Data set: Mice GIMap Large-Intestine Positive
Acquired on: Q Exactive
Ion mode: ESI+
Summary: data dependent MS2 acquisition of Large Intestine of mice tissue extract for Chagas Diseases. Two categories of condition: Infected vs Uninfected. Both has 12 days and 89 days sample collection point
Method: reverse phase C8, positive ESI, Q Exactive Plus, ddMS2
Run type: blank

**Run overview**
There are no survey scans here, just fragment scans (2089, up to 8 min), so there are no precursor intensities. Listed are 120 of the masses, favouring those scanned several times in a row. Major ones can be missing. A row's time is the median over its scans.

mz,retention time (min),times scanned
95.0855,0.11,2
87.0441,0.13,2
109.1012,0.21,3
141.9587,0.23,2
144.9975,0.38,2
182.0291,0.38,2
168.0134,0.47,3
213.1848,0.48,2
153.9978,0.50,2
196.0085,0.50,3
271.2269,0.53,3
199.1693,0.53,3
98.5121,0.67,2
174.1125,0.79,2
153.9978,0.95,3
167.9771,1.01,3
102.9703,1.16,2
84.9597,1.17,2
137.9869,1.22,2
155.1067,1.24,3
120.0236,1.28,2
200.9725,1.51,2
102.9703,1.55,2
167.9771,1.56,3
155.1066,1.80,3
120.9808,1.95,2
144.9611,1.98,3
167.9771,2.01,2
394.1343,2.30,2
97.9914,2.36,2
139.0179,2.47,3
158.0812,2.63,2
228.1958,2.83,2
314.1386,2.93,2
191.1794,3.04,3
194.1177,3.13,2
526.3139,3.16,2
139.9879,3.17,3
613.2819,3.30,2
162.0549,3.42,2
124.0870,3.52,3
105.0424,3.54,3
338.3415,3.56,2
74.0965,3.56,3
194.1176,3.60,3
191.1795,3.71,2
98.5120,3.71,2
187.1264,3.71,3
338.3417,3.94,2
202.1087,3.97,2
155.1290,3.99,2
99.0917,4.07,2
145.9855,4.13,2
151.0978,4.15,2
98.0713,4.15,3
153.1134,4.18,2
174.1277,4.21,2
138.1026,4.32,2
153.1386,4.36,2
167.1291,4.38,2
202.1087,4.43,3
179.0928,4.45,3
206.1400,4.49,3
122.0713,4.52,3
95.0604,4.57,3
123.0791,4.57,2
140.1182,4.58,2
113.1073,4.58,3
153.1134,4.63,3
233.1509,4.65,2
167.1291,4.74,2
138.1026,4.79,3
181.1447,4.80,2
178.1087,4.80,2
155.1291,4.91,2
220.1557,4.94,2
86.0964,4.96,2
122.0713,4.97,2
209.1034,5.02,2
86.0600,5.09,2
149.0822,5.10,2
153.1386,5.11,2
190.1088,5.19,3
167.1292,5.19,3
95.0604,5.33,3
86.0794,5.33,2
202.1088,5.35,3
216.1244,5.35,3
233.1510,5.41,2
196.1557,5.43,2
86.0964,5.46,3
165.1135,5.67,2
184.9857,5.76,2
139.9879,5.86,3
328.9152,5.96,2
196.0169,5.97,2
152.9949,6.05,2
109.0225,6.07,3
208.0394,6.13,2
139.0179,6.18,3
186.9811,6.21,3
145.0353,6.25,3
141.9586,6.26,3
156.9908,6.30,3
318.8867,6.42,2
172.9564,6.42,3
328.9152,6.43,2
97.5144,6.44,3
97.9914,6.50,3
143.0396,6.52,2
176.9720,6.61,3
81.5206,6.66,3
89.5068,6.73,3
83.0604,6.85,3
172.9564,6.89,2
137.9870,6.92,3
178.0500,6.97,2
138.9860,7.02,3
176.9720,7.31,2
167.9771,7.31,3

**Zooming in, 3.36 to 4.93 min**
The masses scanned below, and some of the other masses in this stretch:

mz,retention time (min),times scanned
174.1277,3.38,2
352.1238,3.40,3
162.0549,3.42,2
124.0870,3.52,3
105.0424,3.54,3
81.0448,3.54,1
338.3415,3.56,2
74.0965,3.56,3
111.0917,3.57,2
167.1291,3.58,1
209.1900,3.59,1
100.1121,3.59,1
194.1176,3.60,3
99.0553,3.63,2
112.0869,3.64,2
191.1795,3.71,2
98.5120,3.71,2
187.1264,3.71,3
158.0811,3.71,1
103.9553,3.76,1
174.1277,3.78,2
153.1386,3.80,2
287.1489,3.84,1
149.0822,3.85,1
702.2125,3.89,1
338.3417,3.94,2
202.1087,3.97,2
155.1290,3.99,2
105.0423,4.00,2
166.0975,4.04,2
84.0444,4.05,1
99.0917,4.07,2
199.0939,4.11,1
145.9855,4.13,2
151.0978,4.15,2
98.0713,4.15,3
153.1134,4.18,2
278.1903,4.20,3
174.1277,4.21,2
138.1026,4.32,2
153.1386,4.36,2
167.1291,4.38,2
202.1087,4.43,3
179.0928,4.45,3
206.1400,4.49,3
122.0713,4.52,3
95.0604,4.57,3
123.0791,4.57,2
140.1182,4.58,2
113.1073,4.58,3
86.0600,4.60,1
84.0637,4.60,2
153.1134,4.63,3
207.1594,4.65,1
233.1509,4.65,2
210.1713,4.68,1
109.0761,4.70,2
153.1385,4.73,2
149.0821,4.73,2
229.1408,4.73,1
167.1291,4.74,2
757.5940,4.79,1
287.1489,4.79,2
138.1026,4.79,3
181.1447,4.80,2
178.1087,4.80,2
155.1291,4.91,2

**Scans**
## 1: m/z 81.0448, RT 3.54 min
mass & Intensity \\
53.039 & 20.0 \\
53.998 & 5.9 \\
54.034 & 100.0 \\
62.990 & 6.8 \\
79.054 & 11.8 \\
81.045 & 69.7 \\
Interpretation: Ion formula C4H5N2+; adduct and structure open. Possibly formed in the source.
Assigned peaks: 54.034 C3H4N+ loss of HCN; 81.045 precursor

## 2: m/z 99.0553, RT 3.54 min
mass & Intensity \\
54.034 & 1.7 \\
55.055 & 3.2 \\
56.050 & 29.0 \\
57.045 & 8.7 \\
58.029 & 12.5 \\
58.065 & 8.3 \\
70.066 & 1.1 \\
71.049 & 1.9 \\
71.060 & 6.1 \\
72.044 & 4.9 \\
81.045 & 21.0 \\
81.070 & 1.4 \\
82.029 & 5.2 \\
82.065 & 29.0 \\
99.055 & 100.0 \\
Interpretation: Ion formula C4H7N2O+; adduct and structure open.
Assigned peaks: 54.034 C3H4N+ loss of CH3NO; 56.050 C3H6N+ loss of HNCO; 57.045 C2H5N2+ loss of C2H2O; 58.029 C2H4NO+ loss of C2H3N; 71.060 C3H7N2+ loss of CO; 72.044 C3H6NO+ loss of HCN; 81.045 C4H5N2+ loss of H2O; 82.029 C4H4NO+ loss of NH3; 99.055 precursor

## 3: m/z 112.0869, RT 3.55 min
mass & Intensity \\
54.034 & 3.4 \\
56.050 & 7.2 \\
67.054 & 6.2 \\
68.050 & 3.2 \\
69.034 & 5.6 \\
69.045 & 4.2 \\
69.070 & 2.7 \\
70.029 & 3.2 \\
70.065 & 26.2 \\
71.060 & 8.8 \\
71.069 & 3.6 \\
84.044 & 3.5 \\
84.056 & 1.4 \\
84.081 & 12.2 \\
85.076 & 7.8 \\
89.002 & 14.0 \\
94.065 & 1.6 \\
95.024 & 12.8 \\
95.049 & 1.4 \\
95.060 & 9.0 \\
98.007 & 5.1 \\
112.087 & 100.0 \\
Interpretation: Ion formula C5H10N3+; adduct and structure open.
Assigned peaks: 54.034 C3H4N+ loss of C2H6N2; 56.050 C3H6N+ loss of C2H4N2; 68.050 C4H6N+ loss of CH4N2; 69.045 C3H5N2+ loss of C2H5N; 70.065 C4H8N+ loss of CH2N2; 71.060 C3H7N2+ loss of C2H3N; 84.056 C3H6N3+ loss of C2H4; 85.076 C4H9N2+ loss of HCN; 95.060 C5H7N2+ loss of NH3; 112.087 precursor

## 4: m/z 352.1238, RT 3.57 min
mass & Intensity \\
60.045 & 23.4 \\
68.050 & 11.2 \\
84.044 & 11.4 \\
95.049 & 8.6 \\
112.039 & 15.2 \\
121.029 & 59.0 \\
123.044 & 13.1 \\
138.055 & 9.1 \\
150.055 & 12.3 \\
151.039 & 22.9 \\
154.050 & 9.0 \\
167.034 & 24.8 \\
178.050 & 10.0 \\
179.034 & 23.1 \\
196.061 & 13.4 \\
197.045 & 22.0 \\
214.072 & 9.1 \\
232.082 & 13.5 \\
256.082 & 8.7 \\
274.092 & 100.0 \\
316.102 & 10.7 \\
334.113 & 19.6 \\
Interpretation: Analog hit: Aceneuramic acid | CC(=O)NC(C(O)CC(=O)C(=O)O)C(O)C(O)C(O)CO | [M+H]+ | delta +42.0106 | +C2H2O. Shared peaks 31, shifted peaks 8. Ion C13H22NO10+, neutral C13H21NO10.
Assigned peaks: 60.045 C2H6NO+; 68.050 C4H6N+; 84.044 C4H6NO+; 95.049 C6H7O+; 112.039 C5H6NO2+; 121.029 C7H5O2+; 123.044 C7H7O2+; 138.055 C7H8NO2+; 150.055 C8H8NO2+; 151.039 C8H7O3+; 154.050 C7H8NO3+; 167.034 C8H7O4+; 178.050 C9H8NO3+; 179.034 C9H7O4+; 214.072 C9H12NO5+; 232.082 C9H14NO6+; 256.082 C11H14NO6+; 274.092 C11H16NO7+ loss of C2H6O3; 316.102 C13H18NO8+ loss of 2 H2O; 334.113 C13H20NO9+ loss of H2O

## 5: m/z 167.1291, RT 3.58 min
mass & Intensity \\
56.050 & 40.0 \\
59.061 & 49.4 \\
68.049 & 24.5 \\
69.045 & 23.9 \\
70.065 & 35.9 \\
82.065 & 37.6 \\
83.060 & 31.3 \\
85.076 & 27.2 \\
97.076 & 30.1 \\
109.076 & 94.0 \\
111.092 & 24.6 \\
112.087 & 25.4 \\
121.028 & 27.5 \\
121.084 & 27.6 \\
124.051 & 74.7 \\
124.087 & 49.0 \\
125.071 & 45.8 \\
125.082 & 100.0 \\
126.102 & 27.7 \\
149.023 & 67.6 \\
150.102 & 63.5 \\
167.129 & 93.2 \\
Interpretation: C8H15N4+; most likely C8H14N4 as [M+H]+. No structure assigned.
Assigned peaks: 56.050 C3H6N+; 59.061 C2H7N2+; 68.049 C4H6N+ loss of C4H9N3; 69.045 C3H5N2+ loss of C5H10N2; 70.065 C4H8N+ loss of C4H7N3; 82.065 C5H8N+ loss of C3H7N3; 83.060 C4H7N2+ loss of C4H8N2; 85.076 C4H9N2+ loss of C4H6N2; 97.076 C5H9N2+ loss of C3H6N2; 109.076 C6H9N2+ loss of C2H6N2; 111.092 C6H11N2+ loss of C2H4N2; 112.087 C5H10N3+ loss of C3H5N; 124.087 C6H10N3+ loss of C2H5N; 125.082 C5H9N4+ loss of C3H6; 126.102 C6H12N3+ loss of C2H3N; 150.102 C8H12N3+ loss of NH3; 167.129 precursor

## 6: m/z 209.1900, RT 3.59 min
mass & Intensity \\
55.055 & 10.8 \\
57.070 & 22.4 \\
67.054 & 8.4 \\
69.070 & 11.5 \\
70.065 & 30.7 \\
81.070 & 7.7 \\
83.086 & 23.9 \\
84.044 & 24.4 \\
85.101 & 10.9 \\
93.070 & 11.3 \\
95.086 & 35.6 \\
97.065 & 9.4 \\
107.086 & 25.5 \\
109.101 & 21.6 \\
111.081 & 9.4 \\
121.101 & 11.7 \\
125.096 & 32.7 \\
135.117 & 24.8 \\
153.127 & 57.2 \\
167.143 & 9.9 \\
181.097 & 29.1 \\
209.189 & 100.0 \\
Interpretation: Precursor loses C3H6 to 167.143, C4H8 to 153.127. Small ions: 167.143 C11H19O+, 153.127 C10H17O+, 135.117 C10H15+, 125.096 C8H13O+, 121.101 C9H13+, 111.081 C7H11O+, 109.101 C8H13+, 107.086 C8H11+, 97.065 C6H9O+, 95.086 C7H11+, 93.070 C7H9+, 85.101 C6H13+, 83.086 C6H11+, 81.070 C6H9+, 69.070 C5H9+, 67.054 C5H7+, 57.070 C4H9+, 55.055 C4H7+.

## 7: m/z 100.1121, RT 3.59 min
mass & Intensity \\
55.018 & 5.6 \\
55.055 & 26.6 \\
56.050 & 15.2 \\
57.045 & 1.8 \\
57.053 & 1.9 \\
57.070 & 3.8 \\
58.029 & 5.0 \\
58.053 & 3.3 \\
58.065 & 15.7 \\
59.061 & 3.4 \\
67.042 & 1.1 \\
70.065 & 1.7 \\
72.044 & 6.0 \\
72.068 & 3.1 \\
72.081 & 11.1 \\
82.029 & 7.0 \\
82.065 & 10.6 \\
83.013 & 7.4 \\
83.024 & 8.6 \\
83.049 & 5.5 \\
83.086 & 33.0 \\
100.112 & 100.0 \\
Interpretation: C6H14N+; most likely C6H13N as [M+H]+. No structure assigned.
Assigned peaks: 55.055 C4H7+ loss of C2H7N; 56.050 C3H6N+ loss of C3H8; 57.070 C4H9+ loss of C2H5N; 58.065 C3H8N+ loss of C3H6; 70.065 C4H8N+ loss of C2H6; 72.081 C4H10N+ loss of C2H4; 83.086 C6H11+ loss of NH3; 100.112 precursor

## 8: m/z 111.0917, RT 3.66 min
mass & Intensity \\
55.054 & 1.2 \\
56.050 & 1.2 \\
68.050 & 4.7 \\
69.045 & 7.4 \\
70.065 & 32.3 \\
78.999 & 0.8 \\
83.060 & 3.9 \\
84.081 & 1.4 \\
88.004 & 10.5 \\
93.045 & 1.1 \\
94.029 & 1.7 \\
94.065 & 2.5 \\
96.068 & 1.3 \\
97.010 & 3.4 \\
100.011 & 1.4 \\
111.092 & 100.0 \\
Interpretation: Ion formula C6H11N2+; adduct and structure open.
Assigned peaks: 68.050 C4H6N+ loss of C2H5N; 69.045 C3H5N2+ loss of C3H6; 70.065 C4H8N+ loss of C2H3N; 83.060 C4H7N2+ loss of C2H4; 84.081 C5H10N+ loss of HCN; 94.065 C6H8N+ loss of NH3; 111.092 precursor

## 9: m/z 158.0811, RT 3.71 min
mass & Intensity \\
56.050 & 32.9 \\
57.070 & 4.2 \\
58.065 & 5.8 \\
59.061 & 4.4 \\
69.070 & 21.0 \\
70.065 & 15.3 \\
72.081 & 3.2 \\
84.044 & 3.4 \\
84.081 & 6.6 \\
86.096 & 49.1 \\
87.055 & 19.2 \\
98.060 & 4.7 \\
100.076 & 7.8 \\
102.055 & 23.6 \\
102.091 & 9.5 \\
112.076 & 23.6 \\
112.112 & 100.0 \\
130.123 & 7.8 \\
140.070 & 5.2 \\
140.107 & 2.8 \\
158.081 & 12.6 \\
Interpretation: C7H12NO3+; most likely C7H11NO3 as [M+H]+. No structure assigned.
Assigned peaks: 56.050 C3H6N+; 57.070 C4H9+; 58.065 C3H8N+; 69.070 C5H9+ loss of C2H3NO3; 70.065 C4H8N+ loss of C3H4O3; 84.081 C5H10N+ loss of C2H2O3; 86.096 C5H12N+ loss of C2O3; 98.060 C5H8NO+ loss of C2H4O2; 100.076 C5H10NO+ loss of C2H2O2; 102.055 C4H8NO2+ loss of C3H4O; 102.091 C5H12NO+ loss of C2O2; 112.076 C6H10NO+ loss of CH2O2; 140.070 C7H10NO2+ loss of H2O; 158.081 precursor

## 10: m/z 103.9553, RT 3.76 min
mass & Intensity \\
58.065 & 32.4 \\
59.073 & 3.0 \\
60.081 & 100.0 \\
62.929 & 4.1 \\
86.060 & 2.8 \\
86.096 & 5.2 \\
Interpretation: No confident match or formula.

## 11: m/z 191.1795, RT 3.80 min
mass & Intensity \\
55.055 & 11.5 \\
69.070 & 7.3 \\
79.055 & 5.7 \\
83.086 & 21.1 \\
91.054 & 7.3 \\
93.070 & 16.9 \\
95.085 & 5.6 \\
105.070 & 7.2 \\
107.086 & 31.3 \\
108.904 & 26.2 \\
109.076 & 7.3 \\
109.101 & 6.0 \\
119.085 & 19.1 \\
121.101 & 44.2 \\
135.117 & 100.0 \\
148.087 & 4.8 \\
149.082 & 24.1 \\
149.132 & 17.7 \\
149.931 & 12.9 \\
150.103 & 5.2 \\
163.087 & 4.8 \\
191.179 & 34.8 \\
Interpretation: Ion formula C14H23+; adduct and structure open.
Structure candidates for C14H24O [M+H-H2O]+, most likely first: CC(C)=CC1(O)C2(C)CCC(C2)C1(C)C 0.04; 2-methyl-4-(2,6,6-trimethylcyclohexen-1-yl)but-3-en-2-ol, CC1=C(C=CC(C)(C)O)C(C)(C)CCC1 0.04; 1,2,3,3,5,6-hexamethylbicyclo[2.2.2]oct-5-en-2-ol, CC1=C(C)C2(C)CCC1C(C)(C)C2(C)O 0.03; something else 0.89
Assigned peaks: 55.055 C4H7+; 69.070 C5H9+; 79.055 C6H7+; 83.086 C6H11+; 91.054 C7H7+; 93.070 C7H9+ loss of C7H14; 95.085 C7H11+ loss of C7H12; 105.070 C8H9+ loss of C6H14; 107.086 C8H11+ loss of C6H12; 109.101 C8H13+ loss of C6H10; 119.085 C9H11+ loss of C5H12; 121.101 C9H13+ loss of C5H10; 135.117 C10H15+ loss of C4H8; 149.132 C11H17+ loss of C3H6; 191.179 precursor

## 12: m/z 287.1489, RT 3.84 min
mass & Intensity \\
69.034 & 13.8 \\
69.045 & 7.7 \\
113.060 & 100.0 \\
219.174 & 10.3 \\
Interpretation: Tentatively C=C(C)C(=O)OCCOCCOCCOC(=O)C(=C)C (C14H22O6, [M+H]+). Class: Carboxylic acids and derivatives.
Structure candidates for C14H22O6 [M+H]+, most likely first: C=C(C)C(=O)OCCOCCOCCOC(=O)C(=C)C 0.69; something else 0.31
Assigned peaks: 69.034 C4H5O+; 113.060 C6H9O2+

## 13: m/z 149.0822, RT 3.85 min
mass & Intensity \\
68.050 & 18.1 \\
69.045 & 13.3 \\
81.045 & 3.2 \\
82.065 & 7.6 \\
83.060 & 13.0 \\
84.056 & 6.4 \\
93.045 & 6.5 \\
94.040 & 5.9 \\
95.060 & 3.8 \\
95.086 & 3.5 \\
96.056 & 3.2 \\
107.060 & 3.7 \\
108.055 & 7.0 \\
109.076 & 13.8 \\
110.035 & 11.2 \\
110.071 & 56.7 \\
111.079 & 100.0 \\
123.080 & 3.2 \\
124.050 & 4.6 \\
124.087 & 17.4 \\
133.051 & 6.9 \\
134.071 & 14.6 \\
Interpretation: Ion formula probably C7H9N4+.

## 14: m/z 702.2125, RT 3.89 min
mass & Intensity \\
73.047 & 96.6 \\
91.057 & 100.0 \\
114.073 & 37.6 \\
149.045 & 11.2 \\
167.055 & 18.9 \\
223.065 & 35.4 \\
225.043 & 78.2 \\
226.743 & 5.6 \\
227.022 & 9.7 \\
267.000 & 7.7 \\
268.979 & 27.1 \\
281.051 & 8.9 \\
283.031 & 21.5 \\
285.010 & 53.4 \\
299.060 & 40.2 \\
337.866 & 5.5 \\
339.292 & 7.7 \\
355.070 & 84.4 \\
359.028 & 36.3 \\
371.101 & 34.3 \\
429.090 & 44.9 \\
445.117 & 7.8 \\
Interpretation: Reads as siloxane background ion.

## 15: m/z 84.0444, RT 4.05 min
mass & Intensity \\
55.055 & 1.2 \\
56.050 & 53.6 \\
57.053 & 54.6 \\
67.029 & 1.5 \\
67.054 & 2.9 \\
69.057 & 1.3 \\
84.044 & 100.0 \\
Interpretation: Ion formula C4H6NO+; adduct and structure open. Possibly formed in the source.

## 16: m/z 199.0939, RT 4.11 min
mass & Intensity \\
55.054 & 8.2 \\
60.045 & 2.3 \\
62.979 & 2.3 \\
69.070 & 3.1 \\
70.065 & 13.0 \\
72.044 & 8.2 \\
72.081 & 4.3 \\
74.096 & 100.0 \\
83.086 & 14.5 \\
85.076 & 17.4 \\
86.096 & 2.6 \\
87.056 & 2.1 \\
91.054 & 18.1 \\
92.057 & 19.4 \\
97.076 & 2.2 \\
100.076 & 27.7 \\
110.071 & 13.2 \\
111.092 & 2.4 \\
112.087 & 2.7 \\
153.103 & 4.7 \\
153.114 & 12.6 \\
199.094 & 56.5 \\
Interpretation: Small ions: 110.071 C5H8N3+, 83.086 C6H11+, 70.065 C4H8N+, 55.054 C4H7+.

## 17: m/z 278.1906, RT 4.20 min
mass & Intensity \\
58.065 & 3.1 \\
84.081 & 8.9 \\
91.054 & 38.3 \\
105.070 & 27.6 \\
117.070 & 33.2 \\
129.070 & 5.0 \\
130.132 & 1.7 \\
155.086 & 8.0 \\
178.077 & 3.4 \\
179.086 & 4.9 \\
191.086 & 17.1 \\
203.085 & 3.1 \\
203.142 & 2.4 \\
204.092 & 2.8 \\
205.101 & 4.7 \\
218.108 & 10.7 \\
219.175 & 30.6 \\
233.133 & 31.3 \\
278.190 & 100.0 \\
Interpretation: Ion formula C20H24N+; adduct and structure open. Class: Dibenzocycloheptenes.
Assigned peaks: 58.065 C3H8N+; 84.081 C5H10N+; 91.054 C7H7+; 105.070 C8H9+; 117.070 C9H9+; 129.070 C10H9+; 155.086 C12H11+; 179.086 C14H11+ loss of C6H13N; 191.086 C15H11+ loss of C5H13N; 205.101 C16H13+ loss of C4H11N; 218.108 C17H14+•; 233.133 C18H17+ loss of C2H7N; 278.190 precursor

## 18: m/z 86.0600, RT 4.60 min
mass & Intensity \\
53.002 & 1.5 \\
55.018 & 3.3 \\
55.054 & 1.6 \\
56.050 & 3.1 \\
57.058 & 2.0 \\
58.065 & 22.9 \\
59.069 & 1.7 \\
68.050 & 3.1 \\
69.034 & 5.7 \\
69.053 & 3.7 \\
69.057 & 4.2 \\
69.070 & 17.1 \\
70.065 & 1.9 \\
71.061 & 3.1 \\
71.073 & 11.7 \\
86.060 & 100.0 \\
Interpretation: C4H8NO+; most likely C4H7NO as [M+H]+. No structure assigned.
Assigned peaks: 55.018 C3H3O+ loss of CH5N; 56.050 C3H6N+ loss of CH2O; 58.065 C3H8N+ loss of CO; 68.050 C4H6N+ loss of H2O; 69.034 C4H5O+ loss of NH3; 86.060 precursor

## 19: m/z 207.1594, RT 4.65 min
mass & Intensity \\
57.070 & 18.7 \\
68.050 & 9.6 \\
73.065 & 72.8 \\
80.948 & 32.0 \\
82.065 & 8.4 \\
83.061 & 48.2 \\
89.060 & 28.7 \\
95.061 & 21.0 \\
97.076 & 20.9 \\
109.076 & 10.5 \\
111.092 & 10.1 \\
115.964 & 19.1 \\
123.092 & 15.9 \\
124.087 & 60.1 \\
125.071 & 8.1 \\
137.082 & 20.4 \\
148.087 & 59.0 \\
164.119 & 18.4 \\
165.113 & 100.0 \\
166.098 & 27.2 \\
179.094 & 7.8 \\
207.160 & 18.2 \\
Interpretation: C11H19N4+; most likely C11H18N4 as [M+H]+. No structure assigned.
Assigned peaks: 57.070 C4H9+; 68.050 C4H6N+; 82.065 C5H8N+; 83.061 C4H7N2+; 95.061 C5H7N2+; 97.076 C5H9N2+; 109.076 C6H9N2+ loss of C5H10N2; 111.092 C6H11N2+ loss of C5H8N2; 123.092 C7H11N2+ loss of C4H8N2; 124.087 C6H10N3+ loss of C5H9N; 137.082 C6H9N4+ loss of C5H10; 148.087 C8H10N3+ loss of C3H9N; 164.119 C9H14N3+ loss of C2H5N; 165.113 C8H13N4+ loss of C3H6; 207.160 precursor

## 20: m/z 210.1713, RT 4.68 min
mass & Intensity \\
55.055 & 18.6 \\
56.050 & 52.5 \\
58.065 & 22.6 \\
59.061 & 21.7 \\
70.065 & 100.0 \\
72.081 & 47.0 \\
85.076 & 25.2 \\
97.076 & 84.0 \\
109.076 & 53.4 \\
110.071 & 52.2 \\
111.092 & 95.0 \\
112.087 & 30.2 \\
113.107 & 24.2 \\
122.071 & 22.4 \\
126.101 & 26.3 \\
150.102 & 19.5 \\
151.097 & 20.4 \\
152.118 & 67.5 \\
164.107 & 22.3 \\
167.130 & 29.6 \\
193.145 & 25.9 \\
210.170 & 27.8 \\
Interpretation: Ion formula probably C10H20N5+.
Assigned peaks: 55.055 C4H7+; 56.050 C3H6N+; 58.065 C3H8N+; 59.061 C2H7N2+; 70.065 C4H8N+; 72.081 C4H10N+; 85.076 C4H9N2+; 97.076 C5H9N2+; 109.076 C6H9N2+; 110.071 C5H8N3+; 111.092 C6H11N2+ loss of C4H9N3; 112.087 C5H10N3+ loss of C5H10N2; 113.107 C6H13N2+ loss of C4H7N3; 122.071 C6H8N3+ loss of C4H12N2; 150.102 C8H12N3+ loss of C2H8N2; 151.097 C7H11N4+ loss of C3H9N; 152.118 C8H14N3+ loss of C2H6N2; 167.130 C8H15N4+ loss of C2H5N; 193.145 C10H17N4+ loss of NH3; 210.170 precursor

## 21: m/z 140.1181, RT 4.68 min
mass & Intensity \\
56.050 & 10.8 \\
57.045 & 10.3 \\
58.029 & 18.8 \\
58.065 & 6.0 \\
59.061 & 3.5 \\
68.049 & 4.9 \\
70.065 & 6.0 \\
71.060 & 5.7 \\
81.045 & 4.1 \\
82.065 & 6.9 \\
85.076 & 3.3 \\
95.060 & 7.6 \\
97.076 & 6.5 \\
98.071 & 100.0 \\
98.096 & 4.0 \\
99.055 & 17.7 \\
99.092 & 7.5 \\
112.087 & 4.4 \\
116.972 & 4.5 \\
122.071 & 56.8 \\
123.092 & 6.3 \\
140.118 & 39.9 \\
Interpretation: Ion formula C7H14N3+; adduct and structure open.
Assigned peaks: 56.050 C3H6N+ loss of C4H8N2; 57.045 C2H5N2+ loss of C5H9N; 58.065 C3H8N+ loss of C4H6N2; 68.049 C4H6N+ loss of C3H8N2; 70.065 C4H8N+ loss of C3H6N2; 71.060 C3H7N2+ loss of C4H7N; 81.045 C4H5N2+ loss of C3H9N; 82.065 C5H8N+ loss of C2H6N2; 95.060 C5H7N2+ loss of C2H7N; 97.076 C5H9N2+ loss of C2H5N; 98.071 C4H8N3+ loss of C3H6; 99.092 C5H11N2+ loss of C2H3N; 112.087 C5H10N3+ loss of C2H4; 123.092 C7H11N2+ loss of NH3; 140.118 precursor

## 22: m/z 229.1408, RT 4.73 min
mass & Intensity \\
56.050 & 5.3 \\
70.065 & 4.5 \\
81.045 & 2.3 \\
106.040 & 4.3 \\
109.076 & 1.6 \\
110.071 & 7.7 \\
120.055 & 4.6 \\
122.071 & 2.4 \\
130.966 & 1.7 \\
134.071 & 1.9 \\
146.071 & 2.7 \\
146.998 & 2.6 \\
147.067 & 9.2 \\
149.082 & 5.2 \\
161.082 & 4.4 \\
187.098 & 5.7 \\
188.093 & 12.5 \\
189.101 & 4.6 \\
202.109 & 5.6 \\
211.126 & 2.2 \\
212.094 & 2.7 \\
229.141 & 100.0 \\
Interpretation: Small ions: 149.082 C7H9N4+, 134.071 C7H8N3+, 122.071 C6H8N3+, 120.055 C6H6N3+, 110.071 C5H8N3+, 109.076 C6H9N2+, 106.040 C5H4N3+, 81.045 C4H5N2+, 70.065 C4H8N+, 56.050 C3H6N+. Possible markers: 110.071 (histidine immonium), 70.065 (proline immonium).

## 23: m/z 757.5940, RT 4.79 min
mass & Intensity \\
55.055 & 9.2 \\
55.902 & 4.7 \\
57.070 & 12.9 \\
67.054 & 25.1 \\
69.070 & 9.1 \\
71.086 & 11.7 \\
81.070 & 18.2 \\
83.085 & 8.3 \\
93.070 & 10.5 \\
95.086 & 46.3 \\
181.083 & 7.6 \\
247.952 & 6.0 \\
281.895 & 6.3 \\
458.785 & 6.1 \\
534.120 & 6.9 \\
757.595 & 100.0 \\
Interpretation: Small ions: 95.086 C7H11+, 93.070 C7H9+, 83.085 C6H11+, 81.070 C6H9+, 71.086 C5H11+, 69.070 C5H9+, 67.054 C5H7+, 57.070 C4H9+, 55.055 C4H7+. Candidate ion formulas, none certain: C42H81N2O9+ 0.39; C45H82NaO7+ 0.14.

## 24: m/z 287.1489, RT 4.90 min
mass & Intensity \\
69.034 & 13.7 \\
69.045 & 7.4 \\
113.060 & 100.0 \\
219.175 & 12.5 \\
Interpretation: Tentatively C=C(C)C(=O)OCCOCCOCCOC(=O)C(=C)C (C14H22O6, [M+H]+). Class: Carboxylic acids and derivatives.
Structure candidates for C14H22O6 [M+H]+, most likely first: C=C(C)C(=O)OCCOCCOCCOC(=O)C(=C)C 0.69; something else 0.31
Assigned peaks: 69.034 C4H5O+; 113.060 C6H9O2+

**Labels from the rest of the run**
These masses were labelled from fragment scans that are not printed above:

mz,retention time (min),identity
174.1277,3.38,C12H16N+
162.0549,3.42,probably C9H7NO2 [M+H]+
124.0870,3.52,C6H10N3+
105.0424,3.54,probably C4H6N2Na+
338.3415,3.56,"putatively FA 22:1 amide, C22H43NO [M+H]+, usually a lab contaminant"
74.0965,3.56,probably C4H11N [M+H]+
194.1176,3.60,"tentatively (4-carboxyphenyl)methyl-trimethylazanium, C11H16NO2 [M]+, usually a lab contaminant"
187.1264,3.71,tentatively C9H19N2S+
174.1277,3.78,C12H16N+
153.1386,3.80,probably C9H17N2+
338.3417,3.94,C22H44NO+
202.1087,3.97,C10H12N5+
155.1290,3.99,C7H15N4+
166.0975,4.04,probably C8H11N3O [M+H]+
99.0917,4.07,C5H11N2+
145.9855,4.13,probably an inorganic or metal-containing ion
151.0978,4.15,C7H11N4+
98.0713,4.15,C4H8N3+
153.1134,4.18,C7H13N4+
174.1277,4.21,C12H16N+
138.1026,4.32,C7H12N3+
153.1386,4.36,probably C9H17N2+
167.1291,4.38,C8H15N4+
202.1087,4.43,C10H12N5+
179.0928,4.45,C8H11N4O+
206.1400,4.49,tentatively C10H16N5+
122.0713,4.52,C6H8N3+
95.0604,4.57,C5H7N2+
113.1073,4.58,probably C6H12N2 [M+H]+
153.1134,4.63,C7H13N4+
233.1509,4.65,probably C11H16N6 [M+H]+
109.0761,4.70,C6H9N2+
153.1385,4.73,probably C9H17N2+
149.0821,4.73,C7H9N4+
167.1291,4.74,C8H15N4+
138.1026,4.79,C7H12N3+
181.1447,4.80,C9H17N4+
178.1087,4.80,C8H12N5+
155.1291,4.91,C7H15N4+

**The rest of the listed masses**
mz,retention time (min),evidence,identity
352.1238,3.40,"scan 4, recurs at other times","probably C13H21NO10 [M+H]+ (perhaps background, or a peak's tail)"
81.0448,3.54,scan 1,probably C4H5N2+
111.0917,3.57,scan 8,C6H11N2+
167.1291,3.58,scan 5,probably C8H14N4 [M+H]+
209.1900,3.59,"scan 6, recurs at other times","not assigned (perhaps background, or a peak's tail)"
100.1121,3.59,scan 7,probably C6H13N [M+H]+
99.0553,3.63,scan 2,C4H7N2O+
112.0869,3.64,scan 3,C5H10N3+
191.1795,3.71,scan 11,C14H23+
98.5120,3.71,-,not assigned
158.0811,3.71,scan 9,probably C7H11NO3 [M+H]+
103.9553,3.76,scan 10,not assigned
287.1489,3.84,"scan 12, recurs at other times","tentatively C=C(C)C(=O)OCCOCCOCCOC(=O)C(=C)C, C14H22O6 [M+H]+, usually a lab contaminant (perhaps background, or a peak's tail)"
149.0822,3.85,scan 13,tentatively C7H9N4+
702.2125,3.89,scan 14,probably a siloxane background ion
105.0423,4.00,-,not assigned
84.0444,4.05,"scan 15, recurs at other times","probably C4H6NO+ (perhaps background, or a peak's tail)"
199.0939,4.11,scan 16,not assigned
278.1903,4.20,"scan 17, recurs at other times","C20H24N+ (perhaps background, or a peak's tail)"
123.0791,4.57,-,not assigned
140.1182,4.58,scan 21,C7H14N3+
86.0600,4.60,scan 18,probably C4H7NO [M+H]+
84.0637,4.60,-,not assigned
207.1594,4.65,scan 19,probably C11H18N4 [M+H]+
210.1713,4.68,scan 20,tentatively C10H20N5+
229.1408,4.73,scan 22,not assigned
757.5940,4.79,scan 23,not assigned
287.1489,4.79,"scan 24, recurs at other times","tentatively C=C(C)C(=O)OCCOCCOCCOC(=O)C(=C)C, C14H22O6 [M+H]+, usually a lab contaminant (perhaps background, or a peak's tail)"